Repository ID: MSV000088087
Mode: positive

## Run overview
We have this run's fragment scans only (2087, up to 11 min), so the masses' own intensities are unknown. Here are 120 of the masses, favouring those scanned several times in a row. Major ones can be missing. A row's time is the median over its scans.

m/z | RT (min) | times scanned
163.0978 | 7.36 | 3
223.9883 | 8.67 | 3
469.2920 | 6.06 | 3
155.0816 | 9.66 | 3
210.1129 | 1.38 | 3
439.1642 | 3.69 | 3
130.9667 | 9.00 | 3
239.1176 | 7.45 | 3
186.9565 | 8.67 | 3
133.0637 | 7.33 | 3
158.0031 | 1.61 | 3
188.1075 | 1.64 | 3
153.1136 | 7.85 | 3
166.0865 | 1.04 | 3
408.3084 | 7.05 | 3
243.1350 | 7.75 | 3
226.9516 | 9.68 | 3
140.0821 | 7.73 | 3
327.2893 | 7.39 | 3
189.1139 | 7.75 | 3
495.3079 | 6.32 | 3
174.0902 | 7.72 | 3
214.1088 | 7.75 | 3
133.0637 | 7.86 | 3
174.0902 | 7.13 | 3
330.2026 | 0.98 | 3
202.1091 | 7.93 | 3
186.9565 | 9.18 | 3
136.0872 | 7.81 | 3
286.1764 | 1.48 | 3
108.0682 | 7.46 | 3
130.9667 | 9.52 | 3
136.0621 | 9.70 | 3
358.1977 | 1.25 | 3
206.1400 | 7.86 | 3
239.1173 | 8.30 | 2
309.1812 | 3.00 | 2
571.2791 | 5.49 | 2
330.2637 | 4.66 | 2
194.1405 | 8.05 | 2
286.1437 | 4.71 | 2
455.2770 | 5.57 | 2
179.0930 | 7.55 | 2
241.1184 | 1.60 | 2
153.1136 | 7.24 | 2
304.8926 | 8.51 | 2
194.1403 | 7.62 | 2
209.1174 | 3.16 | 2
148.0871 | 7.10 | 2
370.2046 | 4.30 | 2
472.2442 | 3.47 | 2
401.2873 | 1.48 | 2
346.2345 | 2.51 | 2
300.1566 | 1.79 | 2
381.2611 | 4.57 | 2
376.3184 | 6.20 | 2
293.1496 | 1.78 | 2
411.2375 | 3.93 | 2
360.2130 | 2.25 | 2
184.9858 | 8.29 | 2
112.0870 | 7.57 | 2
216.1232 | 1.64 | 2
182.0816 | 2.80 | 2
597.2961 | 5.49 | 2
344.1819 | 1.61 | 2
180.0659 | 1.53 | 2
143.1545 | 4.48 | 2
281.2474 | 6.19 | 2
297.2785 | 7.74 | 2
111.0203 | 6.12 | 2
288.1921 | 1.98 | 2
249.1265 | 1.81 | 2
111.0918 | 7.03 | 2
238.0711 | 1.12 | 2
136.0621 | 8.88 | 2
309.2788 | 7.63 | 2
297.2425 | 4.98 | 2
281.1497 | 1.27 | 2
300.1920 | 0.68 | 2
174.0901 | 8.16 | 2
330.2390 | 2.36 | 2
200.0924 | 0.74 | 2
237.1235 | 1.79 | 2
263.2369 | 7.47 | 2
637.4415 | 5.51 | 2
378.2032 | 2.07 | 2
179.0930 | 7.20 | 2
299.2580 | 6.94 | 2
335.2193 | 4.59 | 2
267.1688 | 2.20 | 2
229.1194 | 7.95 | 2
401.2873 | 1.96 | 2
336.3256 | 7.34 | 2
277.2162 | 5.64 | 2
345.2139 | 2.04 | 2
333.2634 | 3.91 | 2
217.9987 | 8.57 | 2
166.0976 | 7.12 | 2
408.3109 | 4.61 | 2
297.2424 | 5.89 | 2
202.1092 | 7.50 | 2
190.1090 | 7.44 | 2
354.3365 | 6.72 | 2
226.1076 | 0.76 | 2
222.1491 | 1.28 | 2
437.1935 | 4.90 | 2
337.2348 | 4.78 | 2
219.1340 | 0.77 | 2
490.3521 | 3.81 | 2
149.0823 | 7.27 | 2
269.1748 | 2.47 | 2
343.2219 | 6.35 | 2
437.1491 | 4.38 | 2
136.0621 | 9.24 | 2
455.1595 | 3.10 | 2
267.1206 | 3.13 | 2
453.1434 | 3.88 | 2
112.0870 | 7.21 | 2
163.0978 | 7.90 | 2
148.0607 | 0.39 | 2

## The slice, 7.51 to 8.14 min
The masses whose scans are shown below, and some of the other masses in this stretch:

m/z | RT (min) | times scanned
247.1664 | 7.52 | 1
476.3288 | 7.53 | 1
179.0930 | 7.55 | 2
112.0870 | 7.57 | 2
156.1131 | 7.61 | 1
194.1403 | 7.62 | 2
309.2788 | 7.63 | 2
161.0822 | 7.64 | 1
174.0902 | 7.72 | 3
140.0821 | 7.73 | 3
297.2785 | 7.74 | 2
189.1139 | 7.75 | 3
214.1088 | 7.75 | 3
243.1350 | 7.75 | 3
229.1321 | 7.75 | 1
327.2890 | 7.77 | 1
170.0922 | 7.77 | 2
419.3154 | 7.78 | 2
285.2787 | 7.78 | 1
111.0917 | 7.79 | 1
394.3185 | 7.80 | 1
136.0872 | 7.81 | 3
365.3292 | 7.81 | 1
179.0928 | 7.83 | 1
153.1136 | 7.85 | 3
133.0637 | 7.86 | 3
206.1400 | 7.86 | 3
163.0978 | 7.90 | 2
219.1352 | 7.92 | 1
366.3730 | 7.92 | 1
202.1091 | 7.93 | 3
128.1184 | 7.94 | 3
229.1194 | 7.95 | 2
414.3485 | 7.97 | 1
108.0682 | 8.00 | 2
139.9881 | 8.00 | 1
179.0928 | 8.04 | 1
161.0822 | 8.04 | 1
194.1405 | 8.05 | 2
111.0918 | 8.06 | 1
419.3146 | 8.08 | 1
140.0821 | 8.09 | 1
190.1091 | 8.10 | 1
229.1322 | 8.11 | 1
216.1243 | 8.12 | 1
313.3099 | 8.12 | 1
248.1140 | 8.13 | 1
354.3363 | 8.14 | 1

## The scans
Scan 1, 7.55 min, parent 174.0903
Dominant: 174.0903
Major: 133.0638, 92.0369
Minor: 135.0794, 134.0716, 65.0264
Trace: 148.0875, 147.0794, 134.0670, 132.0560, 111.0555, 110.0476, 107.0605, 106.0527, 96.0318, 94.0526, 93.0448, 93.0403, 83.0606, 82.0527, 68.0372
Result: Mass differences fit HCN to 147.0794. Fragments with one fitting formula: 134.0716 C7H8N3+, 132.0560 C7H6N3+.

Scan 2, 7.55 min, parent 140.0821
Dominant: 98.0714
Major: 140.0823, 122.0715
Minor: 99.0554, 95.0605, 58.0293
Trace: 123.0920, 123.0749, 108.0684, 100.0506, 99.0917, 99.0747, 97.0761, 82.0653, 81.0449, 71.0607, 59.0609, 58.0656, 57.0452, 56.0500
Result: C6H10N3O+; most likely C6H9N3O as [M+H]+. No structure assigned. Confidence 0.85.
Annotated peaks: 56.0500 C3H6N+ loss of C3H4N2O; 57.0452 C2H5N2+ loss of C4H5NO; 58.0293 C2H4NO+ loss of C4H6N2; 71.0607 C3H7N2+ loss of C3H3NO; 81.0449 C4H5N2+ loss of C2H5NO; 95.0605 C5H7N2+ loss of CH3NO; 97.0761 C5H9N2+ loss of HNCO; 98.0714 C4H8N3+ loss of C2H2O; 99.0554 C4H7N2O+ loss of C2H3N; 100.0506 C3H6N3O+ loss of C3H4; 122.0715 C6H8N3+ loss of H2O; 140.0823 precursor

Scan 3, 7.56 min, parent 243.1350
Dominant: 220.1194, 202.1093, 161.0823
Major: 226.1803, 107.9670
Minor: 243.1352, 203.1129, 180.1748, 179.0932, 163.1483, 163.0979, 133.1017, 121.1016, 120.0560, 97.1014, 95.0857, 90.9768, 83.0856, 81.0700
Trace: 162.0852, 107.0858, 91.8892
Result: Ion formula C12H15N6+; adduct and structure open. Another ion of the same compound would help confirm this.

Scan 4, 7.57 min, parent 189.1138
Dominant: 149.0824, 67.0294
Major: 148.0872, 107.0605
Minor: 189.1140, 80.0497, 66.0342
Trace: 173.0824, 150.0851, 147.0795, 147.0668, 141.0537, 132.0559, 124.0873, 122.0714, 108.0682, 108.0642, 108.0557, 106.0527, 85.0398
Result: Ion formula probably C10H13N4+. Confidence 0.69.
Annotated peaks: 66.0342 C4H4N+ loss of C6H9N3; 67.0294 C3H3N2+ loss of C7H10N2; 80.0497 C5H6N+ loss of C5H7N3; 107.0605 C6H7N2+ loss of C4H6N2; 108.0557 C5H6N3+ loss of C5H7N; 122.0714 C6H8N3+ loss of C4H5N; 124.0873 C6H10N3+ loss of C4H3N; 147.0668 C7H7N4+ loss of C3H6; 148.0872 C8H10N3+ loss of C2H3N; 149.0824 C7H9N4+ loss of C3H4; 173.0824 C9H9N4+ loss of CH4; 189.1140 precursor

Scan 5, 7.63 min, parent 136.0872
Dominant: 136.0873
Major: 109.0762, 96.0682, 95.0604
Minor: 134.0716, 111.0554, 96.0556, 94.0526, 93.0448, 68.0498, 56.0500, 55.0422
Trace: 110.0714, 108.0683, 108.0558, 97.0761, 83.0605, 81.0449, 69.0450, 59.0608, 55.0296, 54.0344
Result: Ion formula C7H10N3+; adduct and structure open. Confidence 0.94.
Annotated peaks: 54.0344 C3H4N+ loss of C4H6N2; 55.0296 C2H3N2+ loss of C5H7N; 56.0500 C3H6N+ loss of C4H4N2; 59.0608 C2H7N2+ loss of C5H3N; 68.0498 C4H6N+ loss of C3H4N2; 69.0450 C3H5N2+ loss of C4H5N; 81.0449 C4H5N2+ loss of C3H5N; 83.0605 C4H7N2+ loss of C3H3N; 93.0448 C5H5N2+ loss of C2H5N; 94.0526 C5H6N2+•; 95.0604 C5H7N2+ loss of C2H3N; 96.0556 C4H6N3+ loss of C3H4; 97.0761 C5H9N2+ loss of C2HN; 108.0558 C5H6N3+ loss of C2H4; 108.0683 C6H8N2+•; 109.0762 C6H9N2+ loss of HCN; 110.0714 C5H8N3+ loss of C2H2; 136.0873 precursor

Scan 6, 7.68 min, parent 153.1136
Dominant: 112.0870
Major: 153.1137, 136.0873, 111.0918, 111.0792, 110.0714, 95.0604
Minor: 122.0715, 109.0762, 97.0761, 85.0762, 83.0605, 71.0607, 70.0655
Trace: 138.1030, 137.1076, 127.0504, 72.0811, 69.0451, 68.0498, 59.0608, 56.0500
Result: Ion formula C7H13N4+; adduct and structure open. Confidence 0.98.
Annotated peaks: 56.0500 C3H6N+ loss of C4H7N3; 59.0608 C2H7N2+ loss of C5H6N2; 68.0498 C4H6N+ loss of C3H7N3; 69.0451 C3H5N2+ loss of C4H8N2; 70.0655 C4H8N+ loss of C3H5N3; 71.0607 C3H7N2+ loss of C4H6N2; 72.0811 C4H10N+ loss of C3H3N3; 83.0605 C4H7N2+ loss of C3H6N2; 85.0762 C4H9N2+ loss of C3H4N2; 95.0604 C5H7N2+ loss of C2H6N2; 97.0761 C5H9N2+ loss of C2H4N2; 109.0762 C6H9N2+ loss of CH4N2; 110.0714 C5H8N3+ loss of C2H5N; 111.0918 C6H11N2+ loss of CH2N2; 112.0870 C5H10N3+ loss of C2H3N; 122.0715 C6H8N3+ loss of CH5N; 136.0873 C7H10N3+ loss of NH3; 153.1137 precursor

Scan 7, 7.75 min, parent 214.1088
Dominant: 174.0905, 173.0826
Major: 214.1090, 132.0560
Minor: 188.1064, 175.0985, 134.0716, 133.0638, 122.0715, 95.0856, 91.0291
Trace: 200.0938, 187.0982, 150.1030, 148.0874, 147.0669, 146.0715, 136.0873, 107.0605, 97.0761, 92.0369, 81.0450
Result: Ion formula C11H12N5+; adduct and structure open. Confidence 0.96.
Annotated peaks: 81.0450 C4H5N2+ loss of C7H7N3; 91.0291 C5H3N2+ loss of C6H9N3; 97.0761 C5H9N2+ loss of C6H3N3; 107.0605 C6H7N2+ loss of C5H5N3; 122.0715 C6H8N3+ loss of C5H4N2; 132.0560 C7H6N3+ loss of C4H6N2; 133.0638 C7H7N3+•; 134.0716 C7H8N3+ loss of C4H4N2; 136.0873 C7H10N3+ loss of C4H2N2; 146.0715 C8H8N3+ loss of C3H4N2; 147.0669 C7H7N4+ loss of C4H5N; 148.0874 C8H10N3+ loss of C3H2N2; 173.0826 C9H9N4+ loss of C2H3N; 174.0905 C9H10N4+•; 175.0985 C9H11N4+ loss of C2HN; 187.0982 C10H11N4+ loss of HCN; 188.1064 C10H12N4+•; 200.0938 C10H10N5+ loss of CH2; 214.1090 precursor

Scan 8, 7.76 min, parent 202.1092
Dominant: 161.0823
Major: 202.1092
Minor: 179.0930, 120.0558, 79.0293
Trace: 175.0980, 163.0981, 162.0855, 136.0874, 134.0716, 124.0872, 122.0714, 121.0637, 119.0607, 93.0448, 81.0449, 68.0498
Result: Ion formula C10H12N5+; adduct and structure open. Confidence 0.99.
Annotated peaks: 79.0293 C4H3N2+ loss of C6H9N3; 81.0449 C4H5N2+ loss of C6H7N3; 93.0448 C5H5N2+ loss of C5H7N3; 120.0558 C6H6N3+ loss of C4H6N2; 122.0714 C6H8N3+ loss of C4H4N2; 134.0716 C7H8N3+ loss of C3H4N2; 161.0823 C8H9N4+ loss of C2H3N; 175.0980 C9H11N4+ loss of HCN; 202.1092 precursor

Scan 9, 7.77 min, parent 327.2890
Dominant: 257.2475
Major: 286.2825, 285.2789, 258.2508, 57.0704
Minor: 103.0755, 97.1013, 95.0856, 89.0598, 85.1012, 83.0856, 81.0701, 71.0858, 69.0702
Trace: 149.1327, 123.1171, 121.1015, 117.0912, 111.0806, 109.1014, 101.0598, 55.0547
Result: Ion formula probably C20H39O3+. Confidence 0.80.
Annotated peaks: 55.0547 C4H7+; 57.0704 C4H9+; 69.0702 C5H9+; 71.0858 C5H11+; 81.0701 C6H9+; 83.0856 C6H11+; 85.1012 C6H13+; 95.0856 C7H11+; 97.1013 C7H13+; 101.0598 C5H9O2+; 103.0755 C5H11O2+; 109.1014 C8H13+; 111.0806 C7H11O+; 117.0912 C6H13O2+; 121.1015 C9H13+; 123.1171 C9H15+; 149.1327 C11H17+; 257.2475 C16H33O2+ loss of C4H6O; 285.2789 C18H37O2+ loss of C2H2O

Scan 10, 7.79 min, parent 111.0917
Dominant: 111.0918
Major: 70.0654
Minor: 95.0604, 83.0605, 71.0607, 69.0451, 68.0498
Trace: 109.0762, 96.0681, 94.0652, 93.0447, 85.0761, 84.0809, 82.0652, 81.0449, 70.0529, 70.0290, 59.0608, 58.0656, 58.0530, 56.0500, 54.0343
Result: Ion formula C6H11N2+; adduct and structure open. Confidence 1.00.
Annotated peaks: 54.0343 C3H4N+ loss of C3H7N; 56.0500 C3H6N+ loss of C3H5N; 58.0656 C3H8N+ loss of C3H3N; 59.0608 C2H7N2+ loss of C4H4; 68.0498 C4H6N+ loss of C2H5N; 69.0451 C3H5N2+ loss of C3H6; 70.0654 C4H8N+ loss of C2H3N; 71.0607 C3H7N2+ loss of C3H4; 81.0449 C4H5N2+ loss of C2H6; 82.0652 C5H8N+ loss of CH3N; 83.0605 C4H7N2+ loss of C2H4; 84.0809 C5H10N+ loss of HCN; 85.0761 C4H9N2+ loss of C2H2; 94.0652 C6H8N+ loss of NH3; 95.0604 C5H7N2+ loss of CH4; 111.0918 precursor

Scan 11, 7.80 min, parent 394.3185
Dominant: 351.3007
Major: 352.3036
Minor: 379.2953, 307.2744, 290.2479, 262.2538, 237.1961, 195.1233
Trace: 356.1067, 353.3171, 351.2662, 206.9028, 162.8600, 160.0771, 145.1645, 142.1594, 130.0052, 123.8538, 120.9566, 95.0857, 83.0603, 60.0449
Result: Fragments with one fitting formula: 142.1594 C9H20N+, 95.0857 C7H11+, 83.0603 C4H7N2+, 60.0449 C2H6NO+.

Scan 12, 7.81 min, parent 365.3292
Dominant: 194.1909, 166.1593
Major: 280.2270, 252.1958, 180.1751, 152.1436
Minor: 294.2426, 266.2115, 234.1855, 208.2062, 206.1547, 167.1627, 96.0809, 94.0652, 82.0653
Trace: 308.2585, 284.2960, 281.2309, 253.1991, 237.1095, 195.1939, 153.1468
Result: Fragments with one fitting formula: 166.1593 C11H20N+, 152.1436 C10H18N+, 96.0809 C6H10N+, 94.0652 C6H8N+, 82.0653 C5H8N+.

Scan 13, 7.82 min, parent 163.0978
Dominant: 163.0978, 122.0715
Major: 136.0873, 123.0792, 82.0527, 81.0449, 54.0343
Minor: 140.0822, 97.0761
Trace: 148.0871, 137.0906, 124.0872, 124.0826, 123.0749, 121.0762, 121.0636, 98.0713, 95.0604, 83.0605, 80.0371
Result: Ion formula C8H11N4+; adduct and structure open. Confidence 1.00.
Annotated peaks: 54.0343 C3H4N+ loss of C5H7N3; 81.0449 C4H5N2+ loss of C4H6N2; 95.0604 C5H7N2+ loss of C3H4N2; 97.0761 C5H9N2+ loss of C3H2N2; 121.0762 C7H9N2+ loss of CH2N2; 122.0715 C6H8N3+ loss of C2H3N; 123.0792 C6H9N3+•; 124.0872 C6H10N3+ loss of C2HN; 136.0873 C7H10N3+ loss of HCN; 163.0978 precursor

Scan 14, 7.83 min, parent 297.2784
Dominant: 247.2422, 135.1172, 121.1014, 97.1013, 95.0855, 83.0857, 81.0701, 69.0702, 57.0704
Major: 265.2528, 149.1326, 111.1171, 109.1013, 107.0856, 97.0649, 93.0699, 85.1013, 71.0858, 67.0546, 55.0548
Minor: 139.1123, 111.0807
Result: Ion formula C19H37O2+; adduct and structure open. Confidence 1.00. Class: Fatty Acyls.
Annotated peaks: 55.0548 C4H7+; 57.0704 C4H9+; 67.0546 C5H7+; 69.0702 C5H9+; 71.0858 C5H11+; 81.0701 C6H9+; 83.0857 C6H11+; 85.1013 C6H13+; 93.0699 C7H9+; 95.0855 C7H11+; 97.0649 C6H9O+; 97.1013 C7H13+; 107.0856 C8H11+; 109.1013 C8H13+ loss of C11H24O2; 111.0807 C7H11O+ loss of C12H26O; 111.1171 C8H15+ loss of C11H22O2; 121.1014 C9H13+; 135.1172 C10H15+; 139.1123 C9H15O+ loss of C10H22O; 149.1326 C11H17+; 247.2422 C18H31+; 265.2528 C18H33O+ loss of CH4O

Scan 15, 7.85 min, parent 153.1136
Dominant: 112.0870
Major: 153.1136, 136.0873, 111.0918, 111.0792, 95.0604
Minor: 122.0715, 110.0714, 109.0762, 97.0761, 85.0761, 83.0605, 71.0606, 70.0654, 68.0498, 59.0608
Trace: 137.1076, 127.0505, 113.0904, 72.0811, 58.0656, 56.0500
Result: Ion formula C7H13N4+; adduct and structure open. Confidence 1.00.
Annotated peaks: 56.0500 C3H6N+ loss of C4H7N3; 58.0656 C3H8N+ loss of C4H5N3; 59.0608 C2H7N2+ loss of C5H6N2; 68.0498 C4H6N+ loss of C3H7N3; 70.0654 C4H8N+ loss of C3H5N3; 71.0606 C3H7N2+ loss of C4H6N2; 72.0811 C4H10N+ loss of C3H3N3; 83.0605 C4H7N2+ loss of C3H6N2; 85.0761 C4H9N2+ loss of C3H4N2; 95.0604 C5H7N2+ loss of C2H6N2; 97.0761 C5H9N2+ loss of C2H4N2; 109.0762 C6H9N2+ loss of CH4N2; 110.0714 C5H8N3+ loss of C2H5N; 111.0918 C6H11N2+ loss of CH2N2; 112.0870 C5H10N3+ loss of C2H3N; 122.0715 C6H8N3+ loss of CH5N; 136.0873 C7H10N3+ loss of NH3; 153.1136 precursor

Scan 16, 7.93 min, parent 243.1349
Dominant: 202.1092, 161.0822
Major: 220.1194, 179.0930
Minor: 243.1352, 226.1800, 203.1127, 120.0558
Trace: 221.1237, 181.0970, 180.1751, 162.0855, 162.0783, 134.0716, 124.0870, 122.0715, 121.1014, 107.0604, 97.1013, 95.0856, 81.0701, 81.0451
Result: Ion formula C12H15N6+; adduct and structure open. Another ion of the same compound would help confirm this. Confidence 0.97.
Annotated peaks: 81.0451 C4H5N2+ loss of C8H10N4; 81.0701 C6H9+ loss of C6H6N6; 120.0558 C6H6N3+ loss of C6H9N3; 122.0715 C6H8N3+ loss of C6H7N3; 134.0716 C7H8N3+ loss of C5H7N3; 161.0822 C8H9N4+ loss of C4H6N2; 162.0783 C7H8N5+ loss of C5H7N; 202.1092 C10H12N5+ loss of C2H3N; 243.1352 precursor

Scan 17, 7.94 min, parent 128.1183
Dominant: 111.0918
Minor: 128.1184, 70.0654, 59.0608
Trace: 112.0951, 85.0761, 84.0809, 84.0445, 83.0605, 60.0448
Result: Ion formula C6H14N3+; adduct and structure open. Confidence 1.00.
Candidates for C6H13N3 [M+H]+, with the chance of each: 2-(2-methyl-4,5-dihydroimidazol-1-yl)ethanamine, CC1=NCCN1CCN 10%; not listed 90%
Annotated peaks: 59.0608 C2H7N2+ loss of C4H7N; 70.0654 C4H8N+ loss of C2H6N2; 83.0605 C4H7N2+ loss of C2H7N; 84.0809 C5H10N+ loss of CH4N2; 85.0761 C4H9N2+ loss of C2H5N; 111.0918 C6H11N2+ loss of NH3; 128.1184 precursor

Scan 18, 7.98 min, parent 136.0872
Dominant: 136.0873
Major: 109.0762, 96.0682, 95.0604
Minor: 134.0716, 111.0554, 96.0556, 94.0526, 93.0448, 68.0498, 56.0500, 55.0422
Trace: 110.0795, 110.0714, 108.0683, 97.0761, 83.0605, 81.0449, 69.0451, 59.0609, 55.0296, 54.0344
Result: Ion formula C7H10N3+; adduct and structure open. Confidence 0.94.
Annotated peaks: 54.0344 C3H4N+ loss of C4H6N2; 55.0296 C2H3N2+ loss of C5H7N; 56.0500 C3H6N+ loss of C4H4N2; 59.0609 C2H7N2+ loss of C5H3N; 68.0498 C4H6N+ loss of C3H4N2; 69.0451 C3H5N2+ loss of C4H5N; 81.0449 C4H5N2+ loss of C3H5N; 83.0605 C4H7N2+ loss of C3H3N; 93.0448 C5H5N2+ loss of C2H5N; 94.0526 C5H6N2+•; 95.0604 C5H7N2+ loss of C2H3N; 96.0556 C4H6N3+ loss of C3H4; 97.0761 C5H9N2+ loss of C2HN; 108.0683 C6H8N2+•; 109.0762 C6H9N2+ loss of HCN; 110.0714 C5H8N3+ loss of C2H2; 136.0873 precursor

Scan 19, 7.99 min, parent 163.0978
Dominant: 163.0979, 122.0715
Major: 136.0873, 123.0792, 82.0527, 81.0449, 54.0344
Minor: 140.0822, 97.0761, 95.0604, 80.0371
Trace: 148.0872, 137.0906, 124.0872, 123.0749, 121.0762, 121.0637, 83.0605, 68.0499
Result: Ion formula C8H11N4+; adduct and structure open. Confidence 1.00.
Annotated peaks: 54.0344 C3H4N+ loss of C5H7N3; 80.0371 C4H4N2+•; 81.0449 C4H5N2+ loss of C4H6N2; 83.0605 C4H7N2+ loss of C4H4N2; 95.0604 C5H7N2+ loss of C3H4N2; 97.0761 C5H9N2+ loss of C3H2N2; 121.0762 C7H9N2+ loss of CH2N2; 122.0715 C6H8N3+ loss of C2H3N; 123.0792 C6H9N3+•; 124.0872 C6H10N3+ loss of C2HN; 136.0873 C7H10N3+ loss of HCN; 163.0979 precursor

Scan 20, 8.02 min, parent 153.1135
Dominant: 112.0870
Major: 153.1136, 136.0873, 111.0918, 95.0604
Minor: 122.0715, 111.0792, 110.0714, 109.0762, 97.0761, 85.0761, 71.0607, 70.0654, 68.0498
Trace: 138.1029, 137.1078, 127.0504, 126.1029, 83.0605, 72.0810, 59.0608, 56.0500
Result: Ion formula C7H13N4+; adduct and structure open. Confidence 1.00.
Annotated peaks: 56.0500 C3H6N+ loss of C4H7N3; 59.0608 C2H7N2+ loss of C5H6N2; 68.0498 C4H6N+ loss of C3H7N3; 70.0654 C4H8N+ loss of C3H5N3; 71.0607 C3H7N2+ loss of C4H6N2; 72.0810 C4H10N+ loss of C3H3N3; 83.0605 C4H7N2+ loss of C3H6N2; 85.0761 C4H9N2+ loss of C3H4N2; 95.0604 C5H7N2+ loss of C2H6N2; 97.0761 C5H9N2+ loss of C2H4N2; 109.0762 C6H9N2+ loss of CH4N2; 110.0714 C5H8N3+ loss of C2H5N; 111.0918 C6H11N2+ loss of CH2N2; 112.0870 C5H10N3+ loss of C2H3N; 122.0715 C6H8N3+ loss of CH5N; 126.1029 C6H12N3+ loss of HCN; 136.0873 C7H10N3+ loss of NH3; 153.1136 precursor

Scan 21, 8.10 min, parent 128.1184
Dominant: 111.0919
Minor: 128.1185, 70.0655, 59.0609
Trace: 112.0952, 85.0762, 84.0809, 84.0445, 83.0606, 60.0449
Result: Ion formula C6H14N3+; adduct and structure open. Confidence 1.00.
Candidates for C6H13N3 [M+H]+, with the chance of each: 2-(2-methyl-4,5-dihydroimidazol-1-yl)ethanamine, CC1=NCCN1CCN 10%; not listed 90%
Annotated peaks: 59.0609 C2H7N2+ loss of C4H7N; 70.0655 C4H8N+ loss of C2H6N2; 83.0606 C4H7N2+ loss of C2H7N; 84.0809 C5H10N+ loss of CH4N2; 85.0762 C4H9N2+ loss of C2H5N; 111.0919 C6H11N2+ loss of NH3; 128.1185 precursor

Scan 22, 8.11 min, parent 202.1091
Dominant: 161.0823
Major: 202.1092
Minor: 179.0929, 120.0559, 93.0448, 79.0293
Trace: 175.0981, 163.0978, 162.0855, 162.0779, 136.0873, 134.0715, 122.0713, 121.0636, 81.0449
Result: Ion formula C10H12N5+; adduct and structure open. Confidence 0.99.
Annotated peaks: 79.0293 C4H3N2+ loss of C6H9N3; 93.0448 C5H5N2+ loss of C5H7N3; 120.0559 C6H6N3+ loss of C4H6N2; 134.0715 C7H8N3+ loss of C3H4N2; 136.0873 C7H10N3+ loss of C3H2N2; 161.0823 C8H9N4+ loss of C2H3N; 163.0978 C8H11N4+ loss of C2HN; 202.1092 precursor

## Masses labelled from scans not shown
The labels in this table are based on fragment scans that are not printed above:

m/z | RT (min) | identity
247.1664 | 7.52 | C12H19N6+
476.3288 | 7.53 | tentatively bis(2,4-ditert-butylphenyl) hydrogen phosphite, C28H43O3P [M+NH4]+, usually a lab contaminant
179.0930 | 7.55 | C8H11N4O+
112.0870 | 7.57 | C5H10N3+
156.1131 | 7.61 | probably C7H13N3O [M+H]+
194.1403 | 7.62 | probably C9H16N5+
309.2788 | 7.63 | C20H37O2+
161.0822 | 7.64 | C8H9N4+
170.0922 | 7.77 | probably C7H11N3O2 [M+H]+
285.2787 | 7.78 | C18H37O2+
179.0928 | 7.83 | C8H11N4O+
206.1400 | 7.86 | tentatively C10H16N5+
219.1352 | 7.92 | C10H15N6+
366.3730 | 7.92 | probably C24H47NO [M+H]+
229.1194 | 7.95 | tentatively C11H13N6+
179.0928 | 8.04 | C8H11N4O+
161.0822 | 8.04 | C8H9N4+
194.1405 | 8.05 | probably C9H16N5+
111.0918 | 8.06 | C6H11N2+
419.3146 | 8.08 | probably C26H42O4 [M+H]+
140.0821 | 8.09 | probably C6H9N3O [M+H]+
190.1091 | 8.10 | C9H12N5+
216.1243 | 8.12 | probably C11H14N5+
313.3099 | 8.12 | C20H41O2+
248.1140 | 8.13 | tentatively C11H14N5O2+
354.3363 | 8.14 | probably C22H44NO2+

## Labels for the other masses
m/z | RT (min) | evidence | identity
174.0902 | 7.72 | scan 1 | unlabelled
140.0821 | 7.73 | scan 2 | probably C6H9N3O [M+H]+
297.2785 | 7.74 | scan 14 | C19H37O2+
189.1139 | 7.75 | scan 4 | tentatively C10H13N4+
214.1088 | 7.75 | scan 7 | C11H12N5+
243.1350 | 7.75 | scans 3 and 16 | probably C12H15N6+
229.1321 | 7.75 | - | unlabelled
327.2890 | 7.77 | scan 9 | tentatively C20H39O3+
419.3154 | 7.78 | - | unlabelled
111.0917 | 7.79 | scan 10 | C6H11N2+
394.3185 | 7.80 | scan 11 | unlabelled
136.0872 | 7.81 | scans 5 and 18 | C7H10N3+
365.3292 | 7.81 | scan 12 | unlabelled
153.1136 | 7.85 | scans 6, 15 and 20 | C7H13N4+
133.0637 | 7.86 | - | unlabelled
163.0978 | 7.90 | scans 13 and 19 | C8H11N4+
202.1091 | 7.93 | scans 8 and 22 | C10H12N5+
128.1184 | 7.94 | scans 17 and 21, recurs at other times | C6H14N3+ (perhaps background, or a peak's tail)
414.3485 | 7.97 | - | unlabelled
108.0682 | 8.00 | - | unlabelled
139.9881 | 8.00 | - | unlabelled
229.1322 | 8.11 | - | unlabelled